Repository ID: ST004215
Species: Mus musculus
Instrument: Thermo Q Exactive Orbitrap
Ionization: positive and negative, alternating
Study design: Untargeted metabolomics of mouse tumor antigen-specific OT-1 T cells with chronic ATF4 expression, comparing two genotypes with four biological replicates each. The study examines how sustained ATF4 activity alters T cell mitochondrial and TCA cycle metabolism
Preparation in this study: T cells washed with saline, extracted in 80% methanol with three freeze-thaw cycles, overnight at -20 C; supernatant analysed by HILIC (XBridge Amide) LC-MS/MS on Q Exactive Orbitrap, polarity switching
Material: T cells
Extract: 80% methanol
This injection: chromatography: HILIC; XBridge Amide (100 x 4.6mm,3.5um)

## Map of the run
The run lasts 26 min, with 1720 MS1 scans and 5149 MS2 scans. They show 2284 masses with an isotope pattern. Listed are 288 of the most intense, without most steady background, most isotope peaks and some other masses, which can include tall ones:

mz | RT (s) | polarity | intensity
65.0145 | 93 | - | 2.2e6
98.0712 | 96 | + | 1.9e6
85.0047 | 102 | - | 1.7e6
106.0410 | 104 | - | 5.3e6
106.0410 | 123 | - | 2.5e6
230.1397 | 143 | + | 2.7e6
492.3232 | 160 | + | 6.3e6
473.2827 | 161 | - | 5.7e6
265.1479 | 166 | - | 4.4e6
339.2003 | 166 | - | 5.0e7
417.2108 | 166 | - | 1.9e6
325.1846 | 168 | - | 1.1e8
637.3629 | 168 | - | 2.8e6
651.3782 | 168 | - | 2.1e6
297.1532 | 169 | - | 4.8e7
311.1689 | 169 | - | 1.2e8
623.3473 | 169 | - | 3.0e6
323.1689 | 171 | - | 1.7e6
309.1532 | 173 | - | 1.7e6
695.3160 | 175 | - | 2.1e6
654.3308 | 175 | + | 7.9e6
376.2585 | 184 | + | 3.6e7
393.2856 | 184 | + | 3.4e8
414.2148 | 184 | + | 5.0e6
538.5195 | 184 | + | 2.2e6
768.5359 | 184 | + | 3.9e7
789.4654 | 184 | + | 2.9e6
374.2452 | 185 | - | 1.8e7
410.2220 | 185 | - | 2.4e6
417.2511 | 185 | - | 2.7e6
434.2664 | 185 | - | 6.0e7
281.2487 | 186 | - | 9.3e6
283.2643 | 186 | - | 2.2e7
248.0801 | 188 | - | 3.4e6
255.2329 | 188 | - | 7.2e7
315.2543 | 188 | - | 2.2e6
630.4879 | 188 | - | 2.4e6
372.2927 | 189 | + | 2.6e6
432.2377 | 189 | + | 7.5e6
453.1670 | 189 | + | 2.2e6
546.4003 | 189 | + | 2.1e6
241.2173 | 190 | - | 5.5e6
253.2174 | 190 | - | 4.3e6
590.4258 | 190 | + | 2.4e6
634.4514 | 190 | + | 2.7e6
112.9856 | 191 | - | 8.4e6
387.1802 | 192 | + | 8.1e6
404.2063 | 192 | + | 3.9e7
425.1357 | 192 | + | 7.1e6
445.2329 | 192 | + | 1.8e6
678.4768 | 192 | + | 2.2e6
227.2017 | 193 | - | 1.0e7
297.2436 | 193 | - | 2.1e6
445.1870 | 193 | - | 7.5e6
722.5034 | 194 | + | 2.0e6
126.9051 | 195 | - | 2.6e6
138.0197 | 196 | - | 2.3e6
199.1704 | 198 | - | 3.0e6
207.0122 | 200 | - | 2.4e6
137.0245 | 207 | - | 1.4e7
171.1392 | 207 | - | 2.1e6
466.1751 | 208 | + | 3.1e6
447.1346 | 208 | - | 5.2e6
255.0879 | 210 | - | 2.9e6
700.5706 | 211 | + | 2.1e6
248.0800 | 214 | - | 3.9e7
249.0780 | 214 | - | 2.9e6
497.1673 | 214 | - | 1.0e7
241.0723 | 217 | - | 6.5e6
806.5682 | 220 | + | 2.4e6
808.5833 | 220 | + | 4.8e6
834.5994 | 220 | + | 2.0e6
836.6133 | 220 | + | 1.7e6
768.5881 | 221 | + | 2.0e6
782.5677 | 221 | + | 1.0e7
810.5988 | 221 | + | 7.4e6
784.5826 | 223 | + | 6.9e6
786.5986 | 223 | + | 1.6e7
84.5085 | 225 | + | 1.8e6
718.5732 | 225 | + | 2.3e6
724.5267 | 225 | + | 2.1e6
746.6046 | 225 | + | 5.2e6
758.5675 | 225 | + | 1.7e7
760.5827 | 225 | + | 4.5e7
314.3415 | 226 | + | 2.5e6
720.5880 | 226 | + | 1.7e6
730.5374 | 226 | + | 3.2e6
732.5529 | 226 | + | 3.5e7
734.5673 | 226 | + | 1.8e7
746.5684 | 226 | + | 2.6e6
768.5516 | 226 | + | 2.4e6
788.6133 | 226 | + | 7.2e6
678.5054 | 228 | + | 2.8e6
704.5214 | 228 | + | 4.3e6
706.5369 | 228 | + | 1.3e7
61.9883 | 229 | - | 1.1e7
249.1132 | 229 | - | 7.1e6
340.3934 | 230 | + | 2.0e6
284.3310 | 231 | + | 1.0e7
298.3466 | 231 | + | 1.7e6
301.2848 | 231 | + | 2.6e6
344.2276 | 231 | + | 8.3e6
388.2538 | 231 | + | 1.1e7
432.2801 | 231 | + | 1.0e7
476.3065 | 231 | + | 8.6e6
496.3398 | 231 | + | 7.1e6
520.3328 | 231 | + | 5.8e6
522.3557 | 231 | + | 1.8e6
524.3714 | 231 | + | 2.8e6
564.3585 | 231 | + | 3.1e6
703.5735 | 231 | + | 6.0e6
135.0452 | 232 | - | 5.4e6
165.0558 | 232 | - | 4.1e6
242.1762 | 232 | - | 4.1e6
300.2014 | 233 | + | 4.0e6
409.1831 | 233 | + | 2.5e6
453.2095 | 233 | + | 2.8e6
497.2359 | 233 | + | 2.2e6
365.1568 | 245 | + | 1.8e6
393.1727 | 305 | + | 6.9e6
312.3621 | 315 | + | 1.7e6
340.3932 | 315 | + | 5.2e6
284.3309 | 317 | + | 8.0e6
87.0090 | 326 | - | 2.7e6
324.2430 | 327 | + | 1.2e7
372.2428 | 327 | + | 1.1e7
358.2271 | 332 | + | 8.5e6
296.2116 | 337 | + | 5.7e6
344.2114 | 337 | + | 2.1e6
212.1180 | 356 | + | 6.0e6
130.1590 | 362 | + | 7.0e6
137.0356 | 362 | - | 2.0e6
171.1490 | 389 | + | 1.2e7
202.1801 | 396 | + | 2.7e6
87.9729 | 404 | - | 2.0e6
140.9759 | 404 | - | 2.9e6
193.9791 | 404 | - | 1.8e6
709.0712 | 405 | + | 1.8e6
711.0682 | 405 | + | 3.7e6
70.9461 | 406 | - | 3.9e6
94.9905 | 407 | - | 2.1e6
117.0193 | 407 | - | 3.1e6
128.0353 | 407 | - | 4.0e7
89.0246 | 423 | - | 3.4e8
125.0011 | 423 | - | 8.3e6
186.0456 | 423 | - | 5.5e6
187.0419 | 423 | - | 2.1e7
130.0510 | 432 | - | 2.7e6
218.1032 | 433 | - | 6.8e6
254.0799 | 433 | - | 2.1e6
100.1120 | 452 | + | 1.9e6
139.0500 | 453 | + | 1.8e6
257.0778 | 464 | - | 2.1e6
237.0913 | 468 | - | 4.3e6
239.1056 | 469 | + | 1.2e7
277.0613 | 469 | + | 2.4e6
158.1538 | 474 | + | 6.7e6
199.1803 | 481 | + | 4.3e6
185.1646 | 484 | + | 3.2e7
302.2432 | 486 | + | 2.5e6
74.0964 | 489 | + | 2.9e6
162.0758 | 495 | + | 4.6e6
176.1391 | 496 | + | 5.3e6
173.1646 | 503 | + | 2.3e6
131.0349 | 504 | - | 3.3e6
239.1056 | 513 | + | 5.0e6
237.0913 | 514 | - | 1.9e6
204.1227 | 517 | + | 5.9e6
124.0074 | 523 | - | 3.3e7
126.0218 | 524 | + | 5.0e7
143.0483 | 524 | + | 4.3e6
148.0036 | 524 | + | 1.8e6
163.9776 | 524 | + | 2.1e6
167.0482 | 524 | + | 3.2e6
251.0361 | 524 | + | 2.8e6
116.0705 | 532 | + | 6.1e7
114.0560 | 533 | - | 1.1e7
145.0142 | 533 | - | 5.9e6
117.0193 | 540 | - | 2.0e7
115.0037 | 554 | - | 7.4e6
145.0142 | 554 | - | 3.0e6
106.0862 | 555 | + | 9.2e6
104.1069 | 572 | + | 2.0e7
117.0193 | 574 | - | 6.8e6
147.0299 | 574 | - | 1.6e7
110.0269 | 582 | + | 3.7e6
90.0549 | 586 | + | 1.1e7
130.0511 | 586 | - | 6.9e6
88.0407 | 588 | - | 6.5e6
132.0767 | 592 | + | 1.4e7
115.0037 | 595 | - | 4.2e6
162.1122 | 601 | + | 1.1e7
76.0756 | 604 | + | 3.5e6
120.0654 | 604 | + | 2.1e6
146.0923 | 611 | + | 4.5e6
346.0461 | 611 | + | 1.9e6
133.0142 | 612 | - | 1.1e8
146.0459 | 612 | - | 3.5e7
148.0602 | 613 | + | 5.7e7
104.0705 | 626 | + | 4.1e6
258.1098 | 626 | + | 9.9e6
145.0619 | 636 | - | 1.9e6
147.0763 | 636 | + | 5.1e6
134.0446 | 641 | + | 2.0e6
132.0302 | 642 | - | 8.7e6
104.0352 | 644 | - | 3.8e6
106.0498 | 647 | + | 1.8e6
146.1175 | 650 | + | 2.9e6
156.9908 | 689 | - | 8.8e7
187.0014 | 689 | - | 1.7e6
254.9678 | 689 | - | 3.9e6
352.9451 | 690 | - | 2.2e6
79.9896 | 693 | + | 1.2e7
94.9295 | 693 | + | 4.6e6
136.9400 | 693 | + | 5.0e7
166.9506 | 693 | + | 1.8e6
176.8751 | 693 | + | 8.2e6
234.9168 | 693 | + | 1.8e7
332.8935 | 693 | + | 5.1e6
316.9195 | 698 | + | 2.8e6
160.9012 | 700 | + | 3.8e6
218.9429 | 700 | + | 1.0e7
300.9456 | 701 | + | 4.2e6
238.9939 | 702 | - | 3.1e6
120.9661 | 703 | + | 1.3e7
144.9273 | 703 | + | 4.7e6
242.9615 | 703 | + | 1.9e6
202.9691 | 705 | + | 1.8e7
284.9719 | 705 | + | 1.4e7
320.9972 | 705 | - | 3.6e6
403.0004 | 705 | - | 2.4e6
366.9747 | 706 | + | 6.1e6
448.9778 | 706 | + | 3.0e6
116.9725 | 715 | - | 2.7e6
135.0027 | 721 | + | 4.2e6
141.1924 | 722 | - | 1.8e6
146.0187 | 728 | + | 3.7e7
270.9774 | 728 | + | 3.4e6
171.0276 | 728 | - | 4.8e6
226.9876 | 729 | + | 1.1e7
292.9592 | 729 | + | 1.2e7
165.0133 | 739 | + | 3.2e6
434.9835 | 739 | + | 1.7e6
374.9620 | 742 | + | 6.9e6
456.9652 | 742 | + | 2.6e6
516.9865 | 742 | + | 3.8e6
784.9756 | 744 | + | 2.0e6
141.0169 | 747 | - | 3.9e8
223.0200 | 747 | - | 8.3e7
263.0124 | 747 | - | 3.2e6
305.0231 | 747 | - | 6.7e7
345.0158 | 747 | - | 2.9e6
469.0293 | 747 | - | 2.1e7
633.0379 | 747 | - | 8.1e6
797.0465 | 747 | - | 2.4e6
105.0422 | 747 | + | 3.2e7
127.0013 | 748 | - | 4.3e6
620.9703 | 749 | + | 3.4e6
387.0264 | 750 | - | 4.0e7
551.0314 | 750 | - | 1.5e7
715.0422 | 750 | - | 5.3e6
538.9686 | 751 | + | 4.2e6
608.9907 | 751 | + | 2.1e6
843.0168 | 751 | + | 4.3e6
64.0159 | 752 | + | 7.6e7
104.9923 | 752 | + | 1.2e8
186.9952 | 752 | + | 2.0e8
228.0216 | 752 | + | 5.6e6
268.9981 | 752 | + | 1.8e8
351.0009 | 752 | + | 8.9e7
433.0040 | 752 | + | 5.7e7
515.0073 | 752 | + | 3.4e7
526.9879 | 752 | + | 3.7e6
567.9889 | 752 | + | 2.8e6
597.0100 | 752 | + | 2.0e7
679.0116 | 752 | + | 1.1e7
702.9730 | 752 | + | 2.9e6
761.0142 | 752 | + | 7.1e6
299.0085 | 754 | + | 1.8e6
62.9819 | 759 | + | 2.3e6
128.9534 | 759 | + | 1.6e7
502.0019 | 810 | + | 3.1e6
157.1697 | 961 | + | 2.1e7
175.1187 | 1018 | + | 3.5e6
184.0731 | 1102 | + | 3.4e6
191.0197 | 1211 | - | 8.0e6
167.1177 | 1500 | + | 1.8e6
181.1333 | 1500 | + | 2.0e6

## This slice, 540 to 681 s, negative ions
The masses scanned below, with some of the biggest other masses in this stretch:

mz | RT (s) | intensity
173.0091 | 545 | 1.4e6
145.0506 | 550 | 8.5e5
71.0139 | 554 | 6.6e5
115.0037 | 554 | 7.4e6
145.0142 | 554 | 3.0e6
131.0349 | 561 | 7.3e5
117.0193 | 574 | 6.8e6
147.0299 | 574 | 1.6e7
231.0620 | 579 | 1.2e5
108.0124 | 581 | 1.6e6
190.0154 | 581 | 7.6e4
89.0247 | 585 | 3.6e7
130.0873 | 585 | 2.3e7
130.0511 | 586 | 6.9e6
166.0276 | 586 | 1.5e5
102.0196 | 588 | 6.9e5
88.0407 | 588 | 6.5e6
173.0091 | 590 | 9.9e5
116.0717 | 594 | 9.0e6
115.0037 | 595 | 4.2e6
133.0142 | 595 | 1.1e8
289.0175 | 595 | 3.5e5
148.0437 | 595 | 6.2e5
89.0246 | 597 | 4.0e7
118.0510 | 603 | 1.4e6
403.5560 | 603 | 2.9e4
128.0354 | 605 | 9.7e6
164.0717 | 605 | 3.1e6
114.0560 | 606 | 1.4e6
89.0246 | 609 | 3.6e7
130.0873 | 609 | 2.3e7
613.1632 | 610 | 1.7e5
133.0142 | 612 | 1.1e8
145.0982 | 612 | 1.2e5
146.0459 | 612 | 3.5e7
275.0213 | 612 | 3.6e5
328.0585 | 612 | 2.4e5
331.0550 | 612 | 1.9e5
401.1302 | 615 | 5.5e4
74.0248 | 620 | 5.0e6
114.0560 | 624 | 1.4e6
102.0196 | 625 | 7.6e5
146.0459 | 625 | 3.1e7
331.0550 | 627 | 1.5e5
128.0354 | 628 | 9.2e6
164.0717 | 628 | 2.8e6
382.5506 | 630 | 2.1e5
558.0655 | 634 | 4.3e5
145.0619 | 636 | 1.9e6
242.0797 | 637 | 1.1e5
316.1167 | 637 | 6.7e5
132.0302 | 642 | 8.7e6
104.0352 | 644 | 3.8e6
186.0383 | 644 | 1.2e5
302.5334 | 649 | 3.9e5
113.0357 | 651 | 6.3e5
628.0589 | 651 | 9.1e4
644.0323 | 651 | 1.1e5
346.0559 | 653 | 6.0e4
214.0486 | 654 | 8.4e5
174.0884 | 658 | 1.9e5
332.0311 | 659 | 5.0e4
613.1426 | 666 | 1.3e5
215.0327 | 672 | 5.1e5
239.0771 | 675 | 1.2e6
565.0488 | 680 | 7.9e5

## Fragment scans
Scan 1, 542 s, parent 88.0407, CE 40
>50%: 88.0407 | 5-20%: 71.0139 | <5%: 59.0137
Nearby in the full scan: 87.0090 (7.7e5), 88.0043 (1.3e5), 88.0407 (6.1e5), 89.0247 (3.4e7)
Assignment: [M-H]- of C3H7NO2; a weak lead is Alanine, CC(N)C(=O)O or something close to it. Confidence 0.53.
Peaks:
59.0137 C2H3O2-
71.0139 C3H3O2-
88.0407 C3H6NO2- (precursor)
Structure candidates for C3H7NO2 [M-H]-, most likely first:
Alanine, CC(N)C(=O)O, p=0.41
beta-Alanine, NCCC(=O)O, p=0.06
other, p=0.53

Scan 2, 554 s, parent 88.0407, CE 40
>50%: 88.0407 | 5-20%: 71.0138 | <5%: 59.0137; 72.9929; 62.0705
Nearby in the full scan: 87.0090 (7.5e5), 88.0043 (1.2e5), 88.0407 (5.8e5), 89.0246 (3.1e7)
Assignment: Likely formula C3H7NO2 ([M-H]-, ion C3H6NO2-). Confidence 0.79.
Peaks:
59.0137 C2H3O2-
71.0138 C3H3O2-
88.0407 C3H6NO2- (precursor)
Structure candidates for C3H7NO2 [M-H]-, most likely first:
Alanine, CC(N)C(=O)O, p=0.21
beta-Alanine, NCCC(=O)O, p=0.07
other, p=0.72

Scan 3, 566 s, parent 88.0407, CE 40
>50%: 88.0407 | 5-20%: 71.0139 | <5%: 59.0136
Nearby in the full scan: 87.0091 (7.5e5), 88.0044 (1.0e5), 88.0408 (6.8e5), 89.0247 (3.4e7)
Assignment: [M-H]- of C3H7NO2; a weak lead is Alanine, CC(N)C(=O)O or something close to it. Confidence 0.53. Class: Carboxylic acids and derivatives.
Peaks:
59.0136 C2H3O2-
71.0139 C3H3O2-
88.0407 C3H6NO2- (precursor)
Structure candidates for C3H7NO2 [M-H]-, most likely first:
Alanine, CC(N)C(=O)O, p=0.41
beta-Alanine, NCCC(=O)O, p=0.06
other, p=0.53

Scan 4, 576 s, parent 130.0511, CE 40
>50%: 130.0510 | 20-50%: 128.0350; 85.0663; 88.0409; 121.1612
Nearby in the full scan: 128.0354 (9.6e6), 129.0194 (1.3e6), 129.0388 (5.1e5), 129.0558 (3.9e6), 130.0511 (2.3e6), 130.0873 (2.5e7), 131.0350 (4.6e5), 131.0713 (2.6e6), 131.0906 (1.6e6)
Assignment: Tentative composition C5H8NO3-. This scan alone may not settle the call. The spectrum may be mixed.

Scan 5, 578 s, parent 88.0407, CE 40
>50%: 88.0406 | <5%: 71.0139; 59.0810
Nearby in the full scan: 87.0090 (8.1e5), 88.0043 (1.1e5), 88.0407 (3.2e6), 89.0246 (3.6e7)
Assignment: Likely formula C3H7NO2 ([M-H]-, ion C3H6NO2-). This scan alone may not settle the call. Confidence 0.91.
Peaks:
71.0139 C3H3O2-
88.0406 C3H6NO2- (precursor)
Structure candidates for C3H7NO2 [M-H]-, most likely first:
beta-Alanine, NCCC(=O)O, p=0.30
Alanine, CC(N)C(=O)O, p=0.21
Lactamide, CC(O)C(N)=O, p=0.03
other, p=0.46

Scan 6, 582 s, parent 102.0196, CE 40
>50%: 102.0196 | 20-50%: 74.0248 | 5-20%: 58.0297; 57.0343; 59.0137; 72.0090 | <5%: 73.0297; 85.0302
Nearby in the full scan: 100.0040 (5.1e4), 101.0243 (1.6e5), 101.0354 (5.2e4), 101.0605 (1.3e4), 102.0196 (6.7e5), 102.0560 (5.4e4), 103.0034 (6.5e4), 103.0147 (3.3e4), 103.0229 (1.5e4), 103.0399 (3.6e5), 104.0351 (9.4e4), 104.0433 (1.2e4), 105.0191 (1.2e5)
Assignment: Tentatively N-formylglycine, O=CNCC(=O)O (C3H5NO3, [M-H]-). Confidence 0.70.
Peaks:
58.0297 C2H4NO-
59.0137 C2H3O2-
72.0090 C2H2NO2-
74.0248 C2H4NO2-
102.0196 C3H4NO3- (precursor)
Structure candidates for C3H5NO3 [M-H]-, most likely first:
N-formylglycine, O=CNCC(=O)O, p=0.70
other, p=0.30

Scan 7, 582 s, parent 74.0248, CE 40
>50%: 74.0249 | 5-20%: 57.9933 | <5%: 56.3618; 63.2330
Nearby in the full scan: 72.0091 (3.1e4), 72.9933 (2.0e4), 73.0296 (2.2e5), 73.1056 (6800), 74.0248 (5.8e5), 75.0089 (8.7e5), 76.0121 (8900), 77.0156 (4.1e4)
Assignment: Ion formula C2H4NO2-; adduct and structure open. May be an in-source fragment. Confidence 0.97.
Peaks:
57.9933 CNO2-
74.0249 C2H4NO2- (precursor)

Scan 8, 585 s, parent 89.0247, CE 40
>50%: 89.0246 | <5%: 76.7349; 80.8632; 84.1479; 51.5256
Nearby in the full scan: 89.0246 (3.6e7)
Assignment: Ion formula C3H5O3-; adduct and structure open. May be an in-source fragment.

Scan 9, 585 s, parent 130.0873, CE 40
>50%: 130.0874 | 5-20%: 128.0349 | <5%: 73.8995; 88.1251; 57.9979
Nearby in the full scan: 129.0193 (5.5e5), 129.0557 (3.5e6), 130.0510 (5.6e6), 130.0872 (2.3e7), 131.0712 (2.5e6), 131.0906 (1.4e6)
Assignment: Ion formula C6H12NO2-; adduct and structure open.

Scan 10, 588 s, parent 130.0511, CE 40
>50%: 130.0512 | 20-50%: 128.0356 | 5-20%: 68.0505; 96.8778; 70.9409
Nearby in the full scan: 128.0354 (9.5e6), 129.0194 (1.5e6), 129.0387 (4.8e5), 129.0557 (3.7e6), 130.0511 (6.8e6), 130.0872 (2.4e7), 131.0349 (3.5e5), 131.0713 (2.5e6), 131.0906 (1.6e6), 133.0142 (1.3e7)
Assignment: Ion formula C5H8NO3-; adduct and structure open. The spectrum may be mixed.

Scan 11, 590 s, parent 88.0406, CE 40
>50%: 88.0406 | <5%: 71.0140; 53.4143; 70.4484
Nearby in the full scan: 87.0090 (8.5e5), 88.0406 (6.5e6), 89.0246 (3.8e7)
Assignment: Ion formula C3H6NO2-; adduct and structure open. This scan alone may not settle the call.

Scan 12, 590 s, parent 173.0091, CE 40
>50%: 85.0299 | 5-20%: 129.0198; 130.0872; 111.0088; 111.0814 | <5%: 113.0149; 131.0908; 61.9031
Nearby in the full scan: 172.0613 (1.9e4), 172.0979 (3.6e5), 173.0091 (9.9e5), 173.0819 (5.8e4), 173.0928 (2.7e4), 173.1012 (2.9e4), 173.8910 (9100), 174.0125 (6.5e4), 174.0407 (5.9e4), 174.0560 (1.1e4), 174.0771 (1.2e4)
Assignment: Likely Aconitic acid, O=C(O)C=C(CC(=O)O)C(=O)O (C6H6O6, [M-H]-). Confidence 0.73. Class: Carboxylic acids and derivatives.
Peaks:
85.0299 C4H5O2-
111.0088 C5H3O3-
129.0198 C5H5O4-
Structure candidates for C6H6O6 [M-H]-, most likely first:
Aconitic acid, O=C(O)C=C(CC(=O)O)C(=O)O, p=0.73
other, p=0.27

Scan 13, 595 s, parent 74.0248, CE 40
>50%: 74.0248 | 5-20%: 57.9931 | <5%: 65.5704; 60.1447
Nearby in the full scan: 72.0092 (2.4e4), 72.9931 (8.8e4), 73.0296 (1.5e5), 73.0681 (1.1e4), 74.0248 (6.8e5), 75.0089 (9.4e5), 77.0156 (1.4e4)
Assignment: Ion formula C2H4NO2-; adduct and structure open. May be an in-source fragment. Confidence 0.98.
Peaks:
57.9931 CNO2-
74.0248 C2H4NO2- (precursor)

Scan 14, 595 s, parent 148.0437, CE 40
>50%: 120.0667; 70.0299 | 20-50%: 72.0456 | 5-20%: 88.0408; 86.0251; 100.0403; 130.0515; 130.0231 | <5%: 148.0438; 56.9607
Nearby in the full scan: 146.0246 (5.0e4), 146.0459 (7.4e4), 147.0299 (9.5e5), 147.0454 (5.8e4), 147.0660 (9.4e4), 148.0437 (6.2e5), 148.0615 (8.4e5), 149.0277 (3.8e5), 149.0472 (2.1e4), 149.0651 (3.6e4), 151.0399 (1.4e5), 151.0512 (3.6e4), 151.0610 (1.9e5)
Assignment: Ion formula C5H10NO2S-; adduct and structure open. Confidence 0.94. The spectrum may be mixed.
Peaks:
70.0299 C3H4NO-
72.0456 C3H6NO-
86.0251 C3H4NO2-
88.0408 C3H6NO2-
100.0403 C4H6NO2-
148.0438 C5H10NO2S- (precursor)

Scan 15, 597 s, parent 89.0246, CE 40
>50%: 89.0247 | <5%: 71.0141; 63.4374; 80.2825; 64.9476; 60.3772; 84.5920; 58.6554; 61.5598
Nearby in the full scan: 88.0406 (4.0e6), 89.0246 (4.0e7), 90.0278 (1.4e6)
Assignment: Ion formula C3H5O3-; adduct and structure open. May be an in-source fragment.

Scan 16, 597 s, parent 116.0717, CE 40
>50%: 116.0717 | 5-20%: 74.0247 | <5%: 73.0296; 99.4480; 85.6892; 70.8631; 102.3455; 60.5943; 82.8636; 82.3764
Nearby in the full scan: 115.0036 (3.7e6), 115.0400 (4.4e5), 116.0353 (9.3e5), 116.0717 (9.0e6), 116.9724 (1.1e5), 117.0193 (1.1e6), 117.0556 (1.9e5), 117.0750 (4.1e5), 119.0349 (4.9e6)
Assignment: Ion formula C5H10NO2-; adduct and structure open.

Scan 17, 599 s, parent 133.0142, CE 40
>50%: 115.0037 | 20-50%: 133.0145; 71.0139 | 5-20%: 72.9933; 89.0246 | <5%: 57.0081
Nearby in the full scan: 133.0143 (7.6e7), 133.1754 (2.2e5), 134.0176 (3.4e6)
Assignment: Ion formula C4H5O5-; adduct and structure open. Confidence 1.00.
Peaks:
71.0139 C3H3O2-
72.9933 C2HO3-
89.0246 C3H5O3-
115.0037 C4H3O4-
133.0145 C4H5O5- (precursor)

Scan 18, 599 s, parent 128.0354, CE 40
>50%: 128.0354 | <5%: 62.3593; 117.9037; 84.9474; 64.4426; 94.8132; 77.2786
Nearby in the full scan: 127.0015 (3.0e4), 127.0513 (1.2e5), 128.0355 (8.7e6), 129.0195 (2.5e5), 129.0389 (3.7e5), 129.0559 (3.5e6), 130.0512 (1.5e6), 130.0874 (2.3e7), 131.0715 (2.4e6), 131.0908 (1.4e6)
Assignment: Tentative composition C5H6NO3-. This scan alone may not settle the call.

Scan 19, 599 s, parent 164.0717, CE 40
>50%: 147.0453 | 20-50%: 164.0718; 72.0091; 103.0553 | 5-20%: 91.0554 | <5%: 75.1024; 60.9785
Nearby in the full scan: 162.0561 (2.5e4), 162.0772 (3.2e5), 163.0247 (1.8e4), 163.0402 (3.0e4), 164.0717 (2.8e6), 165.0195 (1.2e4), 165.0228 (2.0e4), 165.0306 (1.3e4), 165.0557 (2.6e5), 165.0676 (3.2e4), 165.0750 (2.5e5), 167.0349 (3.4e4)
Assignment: Likely Phenylalanine, NC(Cc1ccccc1)C(=O)O (C9H11NO2, [M-H]-). Confidence 0.74.
Peaks:
72.0091 C2H2NO2-
91.0554 C7H7-
103.0553 C8H7-
147.0453 C9H7O2-
164.0718 C9H10NO2- (precursor)
Structure candidates for C9H11NO2 [M-H]-, most likely first:
Phenylalanine, NC(Cc1ccccc1)C(=O)O, p=0.74
other, p=0.26

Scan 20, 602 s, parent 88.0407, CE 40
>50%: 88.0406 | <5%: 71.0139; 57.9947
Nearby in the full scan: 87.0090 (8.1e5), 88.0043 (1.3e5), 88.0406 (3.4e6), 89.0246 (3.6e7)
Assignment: Tentative composition C3H6NO2-. Confidence 0.72.
Peaks:
71.0139 C3H3O2-
88.0406 C3H6NO2- (precursor)
Structure candidates for C3H7NO2 [M-H]-, most likely first:
Alanine, CC(N)C(=O)O, p=0.16
Lactamide, CC(O)C(N)=O, p=0.04
other, p=0.80

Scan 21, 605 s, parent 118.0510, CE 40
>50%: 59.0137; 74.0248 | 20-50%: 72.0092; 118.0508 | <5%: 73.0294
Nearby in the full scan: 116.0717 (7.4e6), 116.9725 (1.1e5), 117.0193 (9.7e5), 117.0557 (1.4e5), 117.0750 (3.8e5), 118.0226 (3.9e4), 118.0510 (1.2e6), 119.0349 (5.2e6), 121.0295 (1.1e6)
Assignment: Likely formula C4H9NO3 ([M-H]-, ion C4H8NO3-). Confidence 0.93.
Peaks:
59.0137 C2H3O2-
72.0092 C2H2NO2-
74.0248 C2H4NO2-
118.0508 C4H8NO3- (precursor)
Structure candidates for C4H9NO3 [M-H]-, most likely first:
threonine, CC(O)C(N)C(=O)O, p=0.22
N-hydroxy-N-(2-hydroxyethyl)acetamide, CC(=O)N(O)CCO, p=0.09
.gamma.-Amino-.beta.-hydroxybutyric acid, NCC(O)CC(=O)O, p=0.08
N-ethoxy-N-hydroxyacetamide, CCON(O)C(C)=O, p=0.08
N-hydroxy-N-(1-hydroxyethyl)acetamide, CC(=O)N(O)C(C)O, p=0.05
other, p=0.48

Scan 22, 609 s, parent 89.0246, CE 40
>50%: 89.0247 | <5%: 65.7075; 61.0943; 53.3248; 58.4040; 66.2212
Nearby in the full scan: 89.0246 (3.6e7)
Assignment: Ion formula C3H5O3-; adduct and structure open. May be an in-source fragment.

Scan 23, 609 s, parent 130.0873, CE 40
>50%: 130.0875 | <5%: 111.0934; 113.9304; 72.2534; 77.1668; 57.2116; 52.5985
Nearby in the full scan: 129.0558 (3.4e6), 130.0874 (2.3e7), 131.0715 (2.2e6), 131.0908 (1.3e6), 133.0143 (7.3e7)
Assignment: Ion formula C6H12NO2-; adduct and structure open. This scan alone may not settle the call.

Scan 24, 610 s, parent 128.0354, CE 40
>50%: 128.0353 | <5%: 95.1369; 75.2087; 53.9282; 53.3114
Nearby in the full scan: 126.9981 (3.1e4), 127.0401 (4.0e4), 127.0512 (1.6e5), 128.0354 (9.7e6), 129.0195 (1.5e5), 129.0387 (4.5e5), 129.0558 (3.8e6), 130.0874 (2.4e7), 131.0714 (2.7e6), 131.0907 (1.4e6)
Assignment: Tentative composition C5H6NO3-. This scan alone may not settle the call.

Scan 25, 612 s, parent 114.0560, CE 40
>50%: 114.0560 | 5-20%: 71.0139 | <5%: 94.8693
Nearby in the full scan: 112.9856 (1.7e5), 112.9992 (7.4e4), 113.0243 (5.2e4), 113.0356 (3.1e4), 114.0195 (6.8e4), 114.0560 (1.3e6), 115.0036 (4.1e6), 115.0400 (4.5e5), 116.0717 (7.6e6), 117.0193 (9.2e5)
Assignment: Likely formula C5H9NO2 ([M-H]-, ion C5H8NO2-). This scan alone may not settle the call. Confidence 0.83.
Peaks:
71.0139 C3H3O2-
114.0560 C5H8NO2- (precursor)

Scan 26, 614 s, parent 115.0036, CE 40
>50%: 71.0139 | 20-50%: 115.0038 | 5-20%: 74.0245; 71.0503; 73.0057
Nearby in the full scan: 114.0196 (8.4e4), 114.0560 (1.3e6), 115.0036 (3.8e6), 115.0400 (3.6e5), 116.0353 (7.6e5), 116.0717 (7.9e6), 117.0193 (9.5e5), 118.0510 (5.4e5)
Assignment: This mass peaks at the same time as that of scan 17, whose fragments include this mass, so it may be a piece broken off in the ion source. From this scan alone: Tentatively Fumaric acid, O=C(O)C=CC(=O)O (C4H4O4, [M-H]-). Confidence 0.51.
Peaks:
71.0139 C3H3O2-
115.0038 C4H3O4- (precursor)
Structure candidates for C4H4O4 [M-H]-, most likely first:
Fumaric acid, O=C(O)C=CC(=O)O, p=0.51
5,5-dihydroxyfuran-2-one, O=C1C=CC(O)(O)O1, p=0.08
3-hydroxy-4-oxobut-2-enoic acid, O=CC(O)=CC(=O)O, p=0.08
other, p=0.33

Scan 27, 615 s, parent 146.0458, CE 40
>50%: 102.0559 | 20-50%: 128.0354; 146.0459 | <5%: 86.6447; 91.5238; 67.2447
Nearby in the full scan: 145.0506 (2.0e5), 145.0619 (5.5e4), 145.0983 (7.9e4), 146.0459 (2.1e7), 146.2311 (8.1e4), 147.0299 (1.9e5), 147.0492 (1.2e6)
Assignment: Ion formula C5H8NO4-; adduct and structure open. Confidence 1.00.
Peaks:
102.0559 C4H8NO2-
128.0354 C5H6NO3-
146.0459 C5H8NO4- (precursor)

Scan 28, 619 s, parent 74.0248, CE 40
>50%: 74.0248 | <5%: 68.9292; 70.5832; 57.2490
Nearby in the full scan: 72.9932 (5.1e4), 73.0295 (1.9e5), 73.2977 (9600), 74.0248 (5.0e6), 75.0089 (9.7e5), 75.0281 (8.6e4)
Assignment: Ion formula C2H4NO2-; adduct and structure open. May be an in-source fragment.

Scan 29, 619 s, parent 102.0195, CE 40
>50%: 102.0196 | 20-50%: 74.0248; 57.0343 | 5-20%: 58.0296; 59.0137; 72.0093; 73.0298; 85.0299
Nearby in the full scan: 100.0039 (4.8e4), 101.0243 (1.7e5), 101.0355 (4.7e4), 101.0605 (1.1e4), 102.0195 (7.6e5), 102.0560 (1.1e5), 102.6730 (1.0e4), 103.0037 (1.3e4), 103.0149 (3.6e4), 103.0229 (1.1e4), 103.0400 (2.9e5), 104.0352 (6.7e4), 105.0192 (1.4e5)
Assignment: Tentatively N-formylglycine, O=CNCC(=O)O (C3H5NO3, [M-H]-). Confidence 0.70.
Peaks:
58.0296 C2H4NO-
59.0137 C2H3O2-
72.0093 C2H2NO2-
74.0248 C2H4NO2-
102.0196 C3H4NO3- (precursor)
Structure candidates for C3H5NO3 [M-H]-, most likely first:
N-formylglycine, O=CNCC(=O)O, p=0.70
other, p=0.30

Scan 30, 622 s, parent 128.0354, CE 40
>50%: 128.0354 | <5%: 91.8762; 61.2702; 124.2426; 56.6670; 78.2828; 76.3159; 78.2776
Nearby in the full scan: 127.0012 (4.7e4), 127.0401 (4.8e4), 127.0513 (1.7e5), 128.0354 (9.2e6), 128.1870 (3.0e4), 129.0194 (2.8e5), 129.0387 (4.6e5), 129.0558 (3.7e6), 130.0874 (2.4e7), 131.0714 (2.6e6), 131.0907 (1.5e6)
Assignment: Tentative composition C5H6NO3-. This ion alone may not settle the call.

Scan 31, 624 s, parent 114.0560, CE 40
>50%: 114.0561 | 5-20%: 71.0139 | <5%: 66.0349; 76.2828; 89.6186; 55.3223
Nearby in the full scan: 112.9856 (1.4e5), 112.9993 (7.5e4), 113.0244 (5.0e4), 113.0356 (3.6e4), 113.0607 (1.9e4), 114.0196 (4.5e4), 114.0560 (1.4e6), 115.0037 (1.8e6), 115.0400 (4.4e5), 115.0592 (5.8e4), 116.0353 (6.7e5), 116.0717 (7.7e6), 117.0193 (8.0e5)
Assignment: Likely formula C5H9NO2 ([M-H]-, ion C5H8NO2-). Confidence 0.99.
Peaks:
66.0349 C4H4N-
71.0139 C3H3O2-
114.0561 C5H8NO2- (precursor)
Structure candidates for C5H9NO2 [M-H]-, most likely first:
Proline, O=C(O)C1CCCN1, p=0.14
4-methylazetidine-2-carboxylic acid, CC1CC(C(=O)O)N1, p=0.11
3-aminocyclobutane-1-carboxylic acid, NC1CC(C(=O)O)C1, p=0.08
1-methylazetidine-2-carboxylic acid, CN1CCC1C(=O)O, p=0.04
2-(ethenylamino)propanoic acid, C=CNC(C)C(=O)O, p=0.04
other, p=0.59

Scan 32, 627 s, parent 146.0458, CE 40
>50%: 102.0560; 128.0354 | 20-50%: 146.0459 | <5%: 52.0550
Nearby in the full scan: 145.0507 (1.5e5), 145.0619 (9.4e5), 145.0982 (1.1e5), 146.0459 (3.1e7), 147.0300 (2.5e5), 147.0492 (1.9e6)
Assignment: Ion formula C5H8NO4-; adduct and structure open. Confidence 1.00.
Peaks:
102.0560 C4H8NO2-
128.0354 C5H6NO3-
146.0459 C5H8NO4- (precursor)

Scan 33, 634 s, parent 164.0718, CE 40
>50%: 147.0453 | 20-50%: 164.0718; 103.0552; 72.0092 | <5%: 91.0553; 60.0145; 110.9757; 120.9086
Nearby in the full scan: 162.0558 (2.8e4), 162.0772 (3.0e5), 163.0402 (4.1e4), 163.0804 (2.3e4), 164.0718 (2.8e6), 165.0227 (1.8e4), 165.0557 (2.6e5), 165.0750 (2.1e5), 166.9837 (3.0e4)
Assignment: Likely Phenylalanine, NC(Cc1ccccc1)C(=O)O (C9H11NO2, [M-H]-). Confidence 0.74.
Peaks:
72.0092 C2H2NO2-
103.0552 C8H7-
147.0453 C9H7O2-
164.0718 C9H10NO2- (precursor)
Structure candidates for C9H11NO2 [M-H]-, most likely first:
Phenylalanine, NC(Cc1ccccc1)C(=O)O, p=0.74
other, p=0.26

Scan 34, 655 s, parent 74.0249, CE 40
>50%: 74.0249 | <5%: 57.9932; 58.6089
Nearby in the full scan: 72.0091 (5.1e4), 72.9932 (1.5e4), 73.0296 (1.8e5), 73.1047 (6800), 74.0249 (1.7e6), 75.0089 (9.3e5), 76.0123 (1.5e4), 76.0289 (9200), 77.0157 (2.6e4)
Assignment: Tentative composition C2H4NO2-. This scan alone may not settle the call. Confidence 0.75.
Peaks:
57.9932 CNO2-
74.0249 C2H4NO2- (precursor)
Structure candidates for C2H5NO2 [M-H]-, most likely first:
Acetohydroxamic acid, CC(=O)NO, p=0.31
other, p=0.69

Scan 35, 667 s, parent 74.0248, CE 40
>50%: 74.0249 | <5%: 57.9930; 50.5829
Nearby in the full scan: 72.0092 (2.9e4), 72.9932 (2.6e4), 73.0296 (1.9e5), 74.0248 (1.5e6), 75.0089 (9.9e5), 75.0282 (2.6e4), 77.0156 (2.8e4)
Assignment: Ion formula C2H4NO2-; adduct and structure open. May be an in-source fragment. Confidence 0.97.
Peaks:
57.9930 CNO2-
74.0249 C2H4NO2- (precursor)

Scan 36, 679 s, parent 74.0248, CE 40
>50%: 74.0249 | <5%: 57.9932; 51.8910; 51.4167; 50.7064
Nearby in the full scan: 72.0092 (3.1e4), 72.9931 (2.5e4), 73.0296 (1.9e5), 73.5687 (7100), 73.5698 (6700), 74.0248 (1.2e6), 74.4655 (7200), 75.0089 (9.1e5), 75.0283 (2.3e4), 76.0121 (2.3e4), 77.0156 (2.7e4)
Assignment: Ion formula C2H4NO2-; adduct and structure open. This scan alone may not settle the call.

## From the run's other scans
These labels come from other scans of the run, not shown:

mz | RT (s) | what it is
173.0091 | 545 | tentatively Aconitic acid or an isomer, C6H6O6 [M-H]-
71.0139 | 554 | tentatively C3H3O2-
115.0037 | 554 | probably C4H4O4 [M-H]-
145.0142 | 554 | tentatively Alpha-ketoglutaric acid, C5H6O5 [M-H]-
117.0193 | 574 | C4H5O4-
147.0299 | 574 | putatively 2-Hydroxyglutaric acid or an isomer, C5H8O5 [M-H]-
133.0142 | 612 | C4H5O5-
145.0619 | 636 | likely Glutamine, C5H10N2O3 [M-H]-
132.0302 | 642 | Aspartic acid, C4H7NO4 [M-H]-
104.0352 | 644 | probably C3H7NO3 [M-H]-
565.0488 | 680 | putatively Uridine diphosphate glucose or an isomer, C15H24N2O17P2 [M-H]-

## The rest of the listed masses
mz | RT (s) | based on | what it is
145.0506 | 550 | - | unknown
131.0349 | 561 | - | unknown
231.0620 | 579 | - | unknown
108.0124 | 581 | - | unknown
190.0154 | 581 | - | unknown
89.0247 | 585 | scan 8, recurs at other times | probably C3H5O3- (perhaps background, or a peak's tail)
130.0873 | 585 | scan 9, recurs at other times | probably C6H12NO2- (perhaps background, or a peak's tail)
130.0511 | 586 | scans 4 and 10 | tentatively C5H8NO3- (the spectrum may be mixed)
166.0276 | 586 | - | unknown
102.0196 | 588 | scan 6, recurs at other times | tentatively N-formylglycine, C3H5NO3 [M-H]- (perhaps background, or a peak's tail)
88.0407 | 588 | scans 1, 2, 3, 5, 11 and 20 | tentatively Alanine or an isomer, C3H7NO2 [M-H]-
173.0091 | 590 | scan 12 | likely Aconitic acid, C6H6O6 [M-H]-
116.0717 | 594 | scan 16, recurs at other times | probably C5H10NO2- (perhaps background, or a peak's tail)
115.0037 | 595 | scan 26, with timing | tentatively Fumaric acid, C4H4O4 [M-H]-, though it may just be an in-source fragment of the molecule that gives 133.0142 (C4H5O5-)
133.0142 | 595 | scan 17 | C4H5O5-
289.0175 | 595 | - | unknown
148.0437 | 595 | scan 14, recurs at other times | C5H10NO2S- (the spectrum may be mixed) (perhaps background, or a peak's tail)
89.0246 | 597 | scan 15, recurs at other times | probably C3H5O3- (perhaps background, or a peak's tail)
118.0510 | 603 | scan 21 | probably C4H9NO3 [M-H]-
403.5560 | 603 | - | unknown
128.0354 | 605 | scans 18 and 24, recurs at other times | tentatively C5H6NO3- (perhaps background, or a peak's tail)
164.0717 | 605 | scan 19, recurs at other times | likely Phenylalanine, C9H11NO2 [M-H]- (perhaps background, or a peak's tail)
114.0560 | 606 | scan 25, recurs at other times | probably C5H9NO2 [M-H]- (perhaps background, or a peak's tail)
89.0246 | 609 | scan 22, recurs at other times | probably C3H5O3- (perhaps background, or a peak's tail)
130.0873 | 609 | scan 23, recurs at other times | probably C6H12NO2- (perhaps background, or a peak's tail)
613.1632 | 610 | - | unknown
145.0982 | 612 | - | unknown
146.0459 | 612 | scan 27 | C5H8NO4-
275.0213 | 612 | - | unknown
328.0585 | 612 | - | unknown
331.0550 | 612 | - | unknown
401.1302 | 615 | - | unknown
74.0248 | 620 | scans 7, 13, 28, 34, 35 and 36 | probably C2H4NO2-
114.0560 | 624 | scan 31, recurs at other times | probably C5H9NO2 [M-H]- (perhaps background, or a peak's tail)
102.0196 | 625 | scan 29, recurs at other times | tentatively N-formylglycine, C3H5NO3 [M-H]- (perhaps background, or a peak's tail)
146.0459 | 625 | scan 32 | C5H8NO4-
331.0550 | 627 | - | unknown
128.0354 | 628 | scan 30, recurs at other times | tentatively C5H6NO3- (perhaps background, or a peak's tail)
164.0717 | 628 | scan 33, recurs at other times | likely Phenylalanine, C9H11NO2 [M-H]- (perhaps background, or a peak's tail)
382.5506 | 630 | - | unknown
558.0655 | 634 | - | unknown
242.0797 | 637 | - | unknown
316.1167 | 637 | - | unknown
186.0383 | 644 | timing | probably [M-H+CH3COONa]- of the molecule that gives 104.0352 (C3H7NO3)
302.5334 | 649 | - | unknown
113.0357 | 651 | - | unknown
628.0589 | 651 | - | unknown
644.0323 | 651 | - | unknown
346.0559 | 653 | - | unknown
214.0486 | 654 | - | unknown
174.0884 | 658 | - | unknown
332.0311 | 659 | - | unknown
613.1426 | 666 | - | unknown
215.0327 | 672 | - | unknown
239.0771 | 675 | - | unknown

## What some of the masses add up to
- At 644 s, 2 masses probably come from one molecule, C3H7NO3: 104.0352 [M-H]- and 186.0383 [M-H+CH3COONa]-.